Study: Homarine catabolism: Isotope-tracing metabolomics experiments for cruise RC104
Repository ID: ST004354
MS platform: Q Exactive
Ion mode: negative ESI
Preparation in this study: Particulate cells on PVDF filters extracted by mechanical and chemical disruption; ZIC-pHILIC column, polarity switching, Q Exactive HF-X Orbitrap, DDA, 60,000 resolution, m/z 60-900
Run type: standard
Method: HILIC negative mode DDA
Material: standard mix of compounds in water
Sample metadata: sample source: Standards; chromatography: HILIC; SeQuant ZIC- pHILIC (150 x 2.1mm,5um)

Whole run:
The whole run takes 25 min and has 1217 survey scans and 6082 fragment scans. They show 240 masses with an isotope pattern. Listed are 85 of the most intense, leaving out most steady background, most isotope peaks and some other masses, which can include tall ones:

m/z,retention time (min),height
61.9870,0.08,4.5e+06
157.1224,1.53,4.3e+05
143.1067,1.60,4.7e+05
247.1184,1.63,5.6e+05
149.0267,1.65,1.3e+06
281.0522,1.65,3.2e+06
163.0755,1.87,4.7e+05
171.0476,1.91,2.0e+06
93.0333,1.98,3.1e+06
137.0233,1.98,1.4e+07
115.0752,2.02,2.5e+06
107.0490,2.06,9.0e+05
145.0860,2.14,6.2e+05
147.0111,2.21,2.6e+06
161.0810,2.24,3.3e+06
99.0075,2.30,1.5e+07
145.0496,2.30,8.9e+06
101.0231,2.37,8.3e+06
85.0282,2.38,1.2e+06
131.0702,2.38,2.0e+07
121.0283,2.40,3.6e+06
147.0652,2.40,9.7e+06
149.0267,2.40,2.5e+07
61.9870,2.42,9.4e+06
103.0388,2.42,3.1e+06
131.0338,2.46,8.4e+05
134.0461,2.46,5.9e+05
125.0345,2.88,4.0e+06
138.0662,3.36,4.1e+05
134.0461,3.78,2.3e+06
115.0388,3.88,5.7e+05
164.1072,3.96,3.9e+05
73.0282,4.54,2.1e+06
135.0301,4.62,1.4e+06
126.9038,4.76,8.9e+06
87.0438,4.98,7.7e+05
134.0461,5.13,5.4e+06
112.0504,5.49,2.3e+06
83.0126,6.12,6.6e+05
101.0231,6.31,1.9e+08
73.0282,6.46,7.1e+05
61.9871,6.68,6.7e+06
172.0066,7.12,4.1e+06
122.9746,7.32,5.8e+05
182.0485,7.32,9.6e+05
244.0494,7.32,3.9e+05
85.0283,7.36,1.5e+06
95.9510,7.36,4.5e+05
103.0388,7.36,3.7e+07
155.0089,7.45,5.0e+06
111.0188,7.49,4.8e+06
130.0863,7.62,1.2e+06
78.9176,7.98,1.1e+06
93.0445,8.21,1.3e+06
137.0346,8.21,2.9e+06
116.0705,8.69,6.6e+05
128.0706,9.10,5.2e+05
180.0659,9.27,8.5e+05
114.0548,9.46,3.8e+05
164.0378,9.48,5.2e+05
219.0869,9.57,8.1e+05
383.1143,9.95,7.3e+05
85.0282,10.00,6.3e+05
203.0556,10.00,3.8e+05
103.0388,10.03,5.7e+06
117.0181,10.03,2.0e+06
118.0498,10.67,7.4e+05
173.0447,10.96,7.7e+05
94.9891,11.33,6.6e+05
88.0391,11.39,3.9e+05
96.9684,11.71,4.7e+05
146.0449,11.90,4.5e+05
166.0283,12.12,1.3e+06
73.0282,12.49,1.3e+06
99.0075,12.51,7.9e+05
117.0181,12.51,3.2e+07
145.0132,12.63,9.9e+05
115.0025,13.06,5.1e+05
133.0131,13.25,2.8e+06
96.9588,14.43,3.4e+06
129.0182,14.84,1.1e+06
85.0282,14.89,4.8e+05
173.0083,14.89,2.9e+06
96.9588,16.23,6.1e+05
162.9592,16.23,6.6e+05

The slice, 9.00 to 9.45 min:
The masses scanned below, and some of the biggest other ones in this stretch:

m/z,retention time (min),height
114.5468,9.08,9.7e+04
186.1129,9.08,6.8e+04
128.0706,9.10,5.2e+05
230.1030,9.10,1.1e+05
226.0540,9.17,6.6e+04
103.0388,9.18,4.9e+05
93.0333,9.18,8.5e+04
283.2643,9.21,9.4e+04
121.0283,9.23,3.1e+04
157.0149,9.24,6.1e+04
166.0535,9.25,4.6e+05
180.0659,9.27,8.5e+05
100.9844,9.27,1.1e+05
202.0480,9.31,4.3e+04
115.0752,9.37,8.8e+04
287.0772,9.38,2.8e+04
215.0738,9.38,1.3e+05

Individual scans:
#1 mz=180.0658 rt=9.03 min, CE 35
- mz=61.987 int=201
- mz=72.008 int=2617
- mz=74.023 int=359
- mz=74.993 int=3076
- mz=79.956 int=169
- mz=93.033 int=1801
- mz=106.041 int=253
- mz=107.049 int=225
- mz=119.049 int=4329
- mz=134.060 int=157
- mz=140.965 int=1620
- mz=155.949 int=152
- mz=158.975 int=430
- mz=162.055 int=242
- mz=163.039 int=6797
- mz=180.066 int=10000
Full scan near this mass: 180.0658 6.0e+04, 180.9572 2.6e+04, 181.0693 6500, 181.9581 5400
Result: C9H11NO3, seen as [M-H]-. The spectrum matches Tyrosine, c1cc(O)ccc1CC(N)C(=O)O (MSI level 2). Compound class: Organic acids and derivatives / Carboxylic acids and derivatives.
Peaks: 72.008 C2H2NO2- | 74.023 C2H4NO2- glycinate | 93.033 C6H5O- (piece *c1ccc(O)cc1) | 107.049 C7H7O- (piece *Cc1ccc(O)cc1) | 119.049 C8H7O- | 134.060 C8H8NO- | 162.055 C9H8NO2- | 163.039 C9H7O3- | 180.066 C9H10NO3- precursor

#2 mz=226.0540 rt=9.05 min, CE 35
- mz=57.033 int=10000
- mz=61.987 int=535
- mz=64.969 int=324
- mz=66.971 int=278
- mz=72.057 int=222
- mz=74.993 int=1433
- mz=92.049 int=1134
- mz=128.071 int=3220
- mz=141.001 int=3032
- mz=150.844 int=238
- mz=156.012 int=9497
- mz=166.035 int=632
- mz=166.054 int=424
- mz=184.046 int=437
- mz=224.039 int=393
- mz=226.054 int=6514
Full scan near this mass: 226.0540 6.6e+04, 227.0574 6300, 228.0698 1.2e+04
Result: [M-H]- of C10H13NO3S; best candidate, uncertain: N-(3-oxobutyl)benzenesulfonamide, CC(=O)CCNS(=O)(=O)c1ccccc1. Class: Benzene and substituted derivatives.
Structure candidates for C10H13NO3S [M-H]-, most likely first: N-(3-oxobutyl)benzenesulfonamide, CC(=O)CCNS(=O)(=O)c1ccccc1 52% | CC(C=O)CNS(=O)(=O)c1ccccc1 (in silico) 3% | none of these 45%
Peaks: 57.033 C3H5O- | 92.049 C6H6N- | 128.071 C6H10NO2- | 141.001 C6H5O2S- | 156.012 C6H6NO2S- | 226.054 C10H12NO3S- precursor

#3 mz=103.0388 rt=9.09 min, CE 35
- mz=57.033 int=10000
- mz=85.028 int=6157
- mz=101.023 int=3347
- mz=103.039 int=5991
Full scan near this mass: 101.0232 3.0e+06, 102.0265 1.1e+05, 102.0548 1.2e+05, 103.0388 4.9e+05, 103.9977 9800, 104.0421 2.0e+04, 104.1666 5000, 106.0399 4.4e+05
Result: The ion is C4H7O3-.
Peaks: 57.033 C3H5O- | 85.028 C4H5O2- | 103.039 C4H7O3- precursor

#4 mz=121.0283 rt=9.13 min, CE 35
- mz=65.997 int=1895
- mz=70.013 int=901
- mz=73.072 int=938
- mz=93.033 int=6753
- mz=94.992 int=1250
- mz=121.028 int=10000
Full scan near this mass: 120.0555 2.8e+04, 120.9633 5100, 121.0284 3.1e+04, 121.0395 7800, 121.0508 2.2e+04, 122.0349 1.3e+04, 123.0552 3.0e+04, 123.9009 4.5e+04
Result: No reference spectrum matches. Candidate ion formulas, none certain: C7H5O2- 0.61. Top candidate: [M-H]- of C7H6O2. Mass differences fit CO to 93.033. The spectrum may be mixed.

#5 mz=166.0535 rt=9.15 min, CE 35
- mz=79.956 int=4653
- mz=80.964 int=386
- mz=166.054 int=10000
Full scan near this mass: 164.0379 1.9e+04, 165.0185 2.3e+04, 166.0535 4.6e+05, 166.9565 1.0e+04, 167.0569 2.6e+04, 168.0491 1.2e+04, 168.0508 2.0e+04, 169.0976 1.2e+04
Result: Tentative composition C5H12NO3S-. Class: Organic sulfonic acids and derivatives.
Structure candidates for C5H13NO3S [M-H]-, most likely first: 5-aminopentane-1-sulfonic acid, NCCCCCS(=O)(=O)O 24% | 2-(propylamino)ethanesulfonic acid, CCCNCCS(=O)(=O)O 3% | none of these 73%
Peaks: 80.964 HO3S- | 166.054 C5H12NO3S- precursor

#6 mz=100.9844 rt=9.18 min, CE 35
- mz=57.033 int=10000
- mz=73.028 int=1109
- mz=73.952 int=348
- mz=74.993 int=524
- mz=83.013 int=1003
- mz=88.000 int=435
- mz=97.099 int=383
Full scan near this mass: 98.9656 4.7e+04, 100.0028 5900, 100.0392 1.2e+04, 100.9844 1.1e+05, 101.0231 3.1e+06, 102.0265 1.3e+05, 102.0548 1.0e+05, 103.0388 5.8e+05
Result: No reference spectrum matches. No formula scored well. The spectrum may be mixed.

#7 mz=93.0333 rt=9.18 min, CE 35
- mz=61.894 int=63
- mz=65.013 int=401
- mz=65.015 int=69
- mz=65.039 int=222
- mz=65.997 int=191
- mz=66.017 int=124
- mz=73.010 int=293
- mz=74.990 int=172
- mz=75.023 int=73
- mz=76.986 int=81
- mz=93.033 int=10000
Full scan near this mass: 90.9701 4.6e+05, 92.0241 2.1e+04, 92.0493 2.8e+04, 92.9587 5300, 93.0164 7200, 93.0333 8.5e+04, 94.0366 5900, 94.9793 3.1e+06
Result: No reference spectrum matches. No formula scored well. Mass differences fit H2O to 75.023, CO to 65.039.

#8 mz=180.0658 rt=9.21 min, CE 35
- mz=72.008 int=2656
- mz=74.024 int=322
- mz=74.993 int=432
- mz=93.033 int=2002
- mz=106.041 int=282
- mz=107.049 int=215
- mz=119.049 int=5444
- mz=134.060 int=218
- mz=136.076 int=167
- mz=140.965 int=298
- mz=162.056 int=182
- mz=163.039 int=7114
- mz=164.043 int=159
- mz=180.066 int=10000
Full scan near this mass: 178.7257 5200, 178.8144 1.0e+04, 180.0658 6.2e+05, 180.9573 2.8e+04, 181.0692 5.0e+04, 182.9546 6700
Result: Level 2: Tyrosine | C9H11NO3 | [M-H]- | NC(Cc1ccc(O)cc1)C(=O)O. (Organic acids and derivatives > Carboxylic acids and derivatives).
Peaks: 72.008 C2H2NO2- | 74.024 C2H4NO2- glycinate | 93.033 C6H5O- (piece *c1ccc(O)cc1) | 107.049 C7H7O- (piece *Cc1ccc(O)cc1) | 119.049 C8H7O- | 134.060 C8H8NO- | 136.076 C8H10NO- | 162.056 C9H8NO2- | 163.039 C9H7O3- | 180.066 C9H10NO3- precursor

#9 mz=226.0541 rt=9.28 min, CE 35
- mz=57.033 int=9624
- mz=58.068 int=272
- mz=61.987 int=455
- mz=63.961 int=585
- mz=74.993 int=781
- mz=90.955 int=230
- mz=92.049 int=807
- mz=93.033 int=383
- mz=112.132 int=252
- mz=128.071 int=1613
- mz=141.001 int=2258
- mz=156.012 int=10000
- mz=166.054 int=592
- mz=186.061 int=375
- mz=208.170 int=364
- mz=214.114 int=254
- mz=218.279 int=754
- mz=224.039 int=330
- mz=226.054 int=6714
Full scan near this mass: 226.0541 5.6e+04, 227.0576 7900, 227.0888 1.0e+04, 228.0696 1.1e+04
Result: [M-H]- of C10H13NO3S; best candidate, uncertain: N-(3-oxobutyl)benzenesulfonamide, CC(=O)CCNS(=O)(=O)c1ccccc1. Class: Benzene and substituted derivatives.
Structure candidates for C10H13NO3S [M-H]-, most likely first: N-(3-oxobutyl)benzenesulfonamide, CC(=O)CCNS(=O)(=O)c1ccccc1 53% | CC(C=O)CNS(=O)(=O)c1ccccc1 (in silico) 3% | none of these 44%
Peaks: 57.033 C3H5O- | 92.049 C6H6N- | 128.071 C6H10NO2- | 141.001 C6H5O2S- | 156.012 C6H6NO2S- | 226.054 C10H12NO3S- precursor

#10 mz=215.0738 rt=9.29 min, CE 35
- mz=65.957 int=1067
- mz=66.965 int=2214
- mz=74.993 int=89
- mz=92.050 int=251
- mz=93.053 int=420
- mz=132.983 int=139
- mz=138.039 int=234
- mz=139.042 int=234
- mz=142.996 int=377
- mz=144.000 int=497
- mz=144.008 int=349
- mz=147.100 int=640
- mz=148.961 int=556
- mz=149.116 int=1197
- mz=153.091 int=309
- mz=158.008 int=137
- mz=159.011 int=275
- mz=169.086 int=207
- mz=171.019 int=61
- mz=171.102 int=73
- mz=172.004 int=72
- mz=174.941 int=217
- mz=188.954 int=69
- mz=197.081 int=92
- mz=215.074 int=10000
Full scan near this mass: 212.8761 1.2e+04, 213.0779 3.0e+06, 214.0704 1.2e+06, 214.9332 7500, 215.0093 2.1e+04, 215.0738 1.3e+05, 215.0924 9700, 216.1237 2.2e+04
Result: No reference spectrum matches. No formula scored well. Mass differences fit C4H8 to 159.011.

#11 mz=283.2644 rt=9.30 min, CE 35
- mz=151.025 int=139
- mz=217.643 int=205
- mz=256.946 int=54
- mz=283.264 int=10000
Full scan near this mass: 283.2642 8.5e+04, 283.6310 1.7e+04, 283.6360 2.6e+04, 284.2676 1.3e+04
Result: Tentative composition C18H35O2-. A better scan would help confirm this.

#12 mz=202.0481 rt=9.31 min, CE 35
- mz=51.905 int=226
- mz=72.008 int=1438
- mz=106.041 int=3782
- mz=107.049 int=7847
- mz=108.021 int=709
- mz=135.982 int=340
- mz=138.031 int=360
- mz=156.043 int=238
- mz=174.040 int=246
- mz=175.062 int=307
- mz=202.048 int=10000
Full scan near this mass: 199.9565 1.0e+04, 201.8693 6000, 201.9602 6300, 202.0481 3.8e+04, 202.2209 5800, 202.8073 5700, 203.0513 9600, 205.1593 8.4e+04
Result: This mass peaks at the same time as that of scan 1, and the two masses fit one molecule, C9H11NO3, as [M-H]- there and [M+Na-2H]- here. Going by this scan only: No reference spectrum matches. No formula scored well. Fragments with one fitting formula: 72.008 C2H2NO2-.

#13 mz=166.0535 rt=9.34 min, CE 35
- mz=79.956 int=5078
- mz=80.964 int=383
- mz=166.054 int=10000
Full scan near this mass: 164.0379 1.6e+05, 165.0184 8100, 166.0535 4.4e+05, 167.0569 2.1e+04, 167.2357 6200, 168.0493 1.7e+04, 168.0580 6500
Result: Likely inorganic or metal-containing ion. A better scan would help confirm this.

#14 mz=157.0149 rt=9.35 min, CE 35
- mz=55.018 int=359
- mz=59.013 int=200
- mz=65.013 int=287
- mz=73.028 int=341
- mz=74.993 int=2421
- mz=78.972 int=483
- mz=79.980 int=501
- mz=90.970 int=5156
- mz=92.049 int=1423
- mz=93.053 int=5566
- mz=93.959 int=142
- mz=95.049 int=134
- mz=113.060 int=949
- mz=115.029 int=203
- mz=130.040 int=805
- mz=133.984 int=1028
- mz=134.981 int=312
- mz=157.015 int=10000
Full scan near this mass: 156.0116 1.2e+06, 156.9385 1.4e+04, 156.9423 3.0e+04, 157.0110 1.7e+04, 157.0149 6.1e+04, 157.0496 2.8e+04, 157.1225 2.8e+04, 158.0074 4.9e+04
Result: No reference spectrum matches. No formula scored well. Fragments with one fitting formula: 55.018 C3H3O-. The spectrum may be mixed.

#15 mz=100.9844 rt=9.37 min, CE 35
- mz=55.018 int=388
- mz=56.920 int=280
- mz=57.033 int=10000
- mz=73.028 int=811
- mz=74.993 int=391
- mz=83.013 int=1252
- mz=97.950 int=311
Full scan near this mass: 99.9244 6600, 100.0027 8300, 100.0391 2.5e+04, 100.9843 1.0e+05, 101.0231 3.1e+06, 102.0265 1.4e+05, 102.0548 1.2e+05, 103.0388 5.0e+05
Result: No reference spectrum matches. No formula scored well. The spectrum may be mixed.

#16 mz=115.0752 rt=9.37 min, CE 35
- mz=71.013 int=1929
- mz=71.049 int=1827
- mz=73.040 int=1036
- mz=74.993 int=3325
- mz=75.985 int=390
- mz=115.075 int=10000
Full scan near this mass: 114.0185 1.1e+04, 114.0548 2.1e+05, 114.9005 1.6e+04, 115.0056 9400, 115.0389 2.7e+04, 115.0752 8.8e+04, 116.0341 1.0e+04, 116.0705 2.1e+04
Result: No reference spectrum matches. No formula scored well. Fragments with one fitting formula: 73.040 C2H5N2O-, 71.013 C3H3O2-.

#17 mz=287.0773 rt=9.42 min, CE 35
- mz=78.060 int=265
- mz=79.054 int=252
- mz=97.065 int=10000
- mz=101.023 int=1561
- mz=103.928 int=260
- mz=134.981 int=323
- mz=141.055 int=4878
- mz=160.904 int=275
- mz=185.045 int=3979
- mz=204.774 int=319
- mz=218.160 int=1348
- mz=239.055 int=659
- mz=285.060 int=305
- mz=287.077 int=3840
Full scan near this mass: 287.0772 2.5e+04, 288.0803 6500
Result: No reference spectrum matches. Candidate ion formulas, none certain: C12H15O8- 0.86; C13H11N4O4- 0.10. Top candidate: [M-H]- of C12H16O8. Under C12H15O8-: fragments: 239.055 C11H11O6-, 185.045 C8H9O5-, 141.055 C7H9O3-, 101.023 C4H5O3-, 97.065 C6H9O-.

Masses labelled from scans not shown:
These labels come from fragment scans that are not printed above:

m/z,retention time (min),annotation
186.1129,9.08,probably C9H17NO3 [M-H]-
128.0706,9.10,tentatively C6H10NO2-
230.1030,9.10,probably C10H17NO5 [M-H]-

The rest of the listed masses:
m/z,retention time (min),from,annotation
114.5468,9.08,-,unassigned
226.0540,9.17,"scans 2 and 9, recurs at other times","tentatively N-(3-oxobutyl)benzenesulfonamide, C10H13NO3S [M-H]- (perhaps background, or a peak's tail)"
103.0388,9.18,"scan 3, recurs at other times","C4H7O3- (perhaps background, or a peak's tail)"
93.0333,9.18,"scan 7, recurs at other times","unassigned (perhaps background, or a peak's tail)"
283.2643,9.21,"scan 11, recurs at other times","tentatively C18H35O2- (perhaps background, or a peak's tail)"
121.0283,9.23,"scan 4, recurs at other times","unassigned (perhaps background, or a peak's tail)"
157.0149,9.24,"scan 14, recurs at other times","unassigned (perhaps background, or a peak's tail)"
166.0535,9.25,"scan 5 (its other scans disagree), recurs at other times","tentatively C5H12NO3S- (perhaps background, or a peak's tail)"
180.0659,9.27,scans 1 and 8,"putatively Tyrosine, C9H11NO3 [M-H]-"
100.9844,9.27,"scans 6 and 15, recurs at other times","unassigned (perhaps background, or a peak's tail)"
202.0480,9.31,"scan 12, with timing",probably [M+Na-2H]- of the molecule that gives 180.0659 (putatively Tyrosine)
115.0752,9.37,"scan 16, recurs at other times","unassigned (perhaps background, or a peak's tail)"
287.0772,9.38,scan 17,unassigned
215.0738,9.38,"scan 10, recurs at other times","unassigned (perhaps background, or a peak's tail)"

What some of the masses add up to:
- At 9.27 min, 2 masses probably come from one molecule, putatively Tyrosine (C9H11NO3): 180.0659 [M-H]- and 202.0480 [M+Na-2H]-.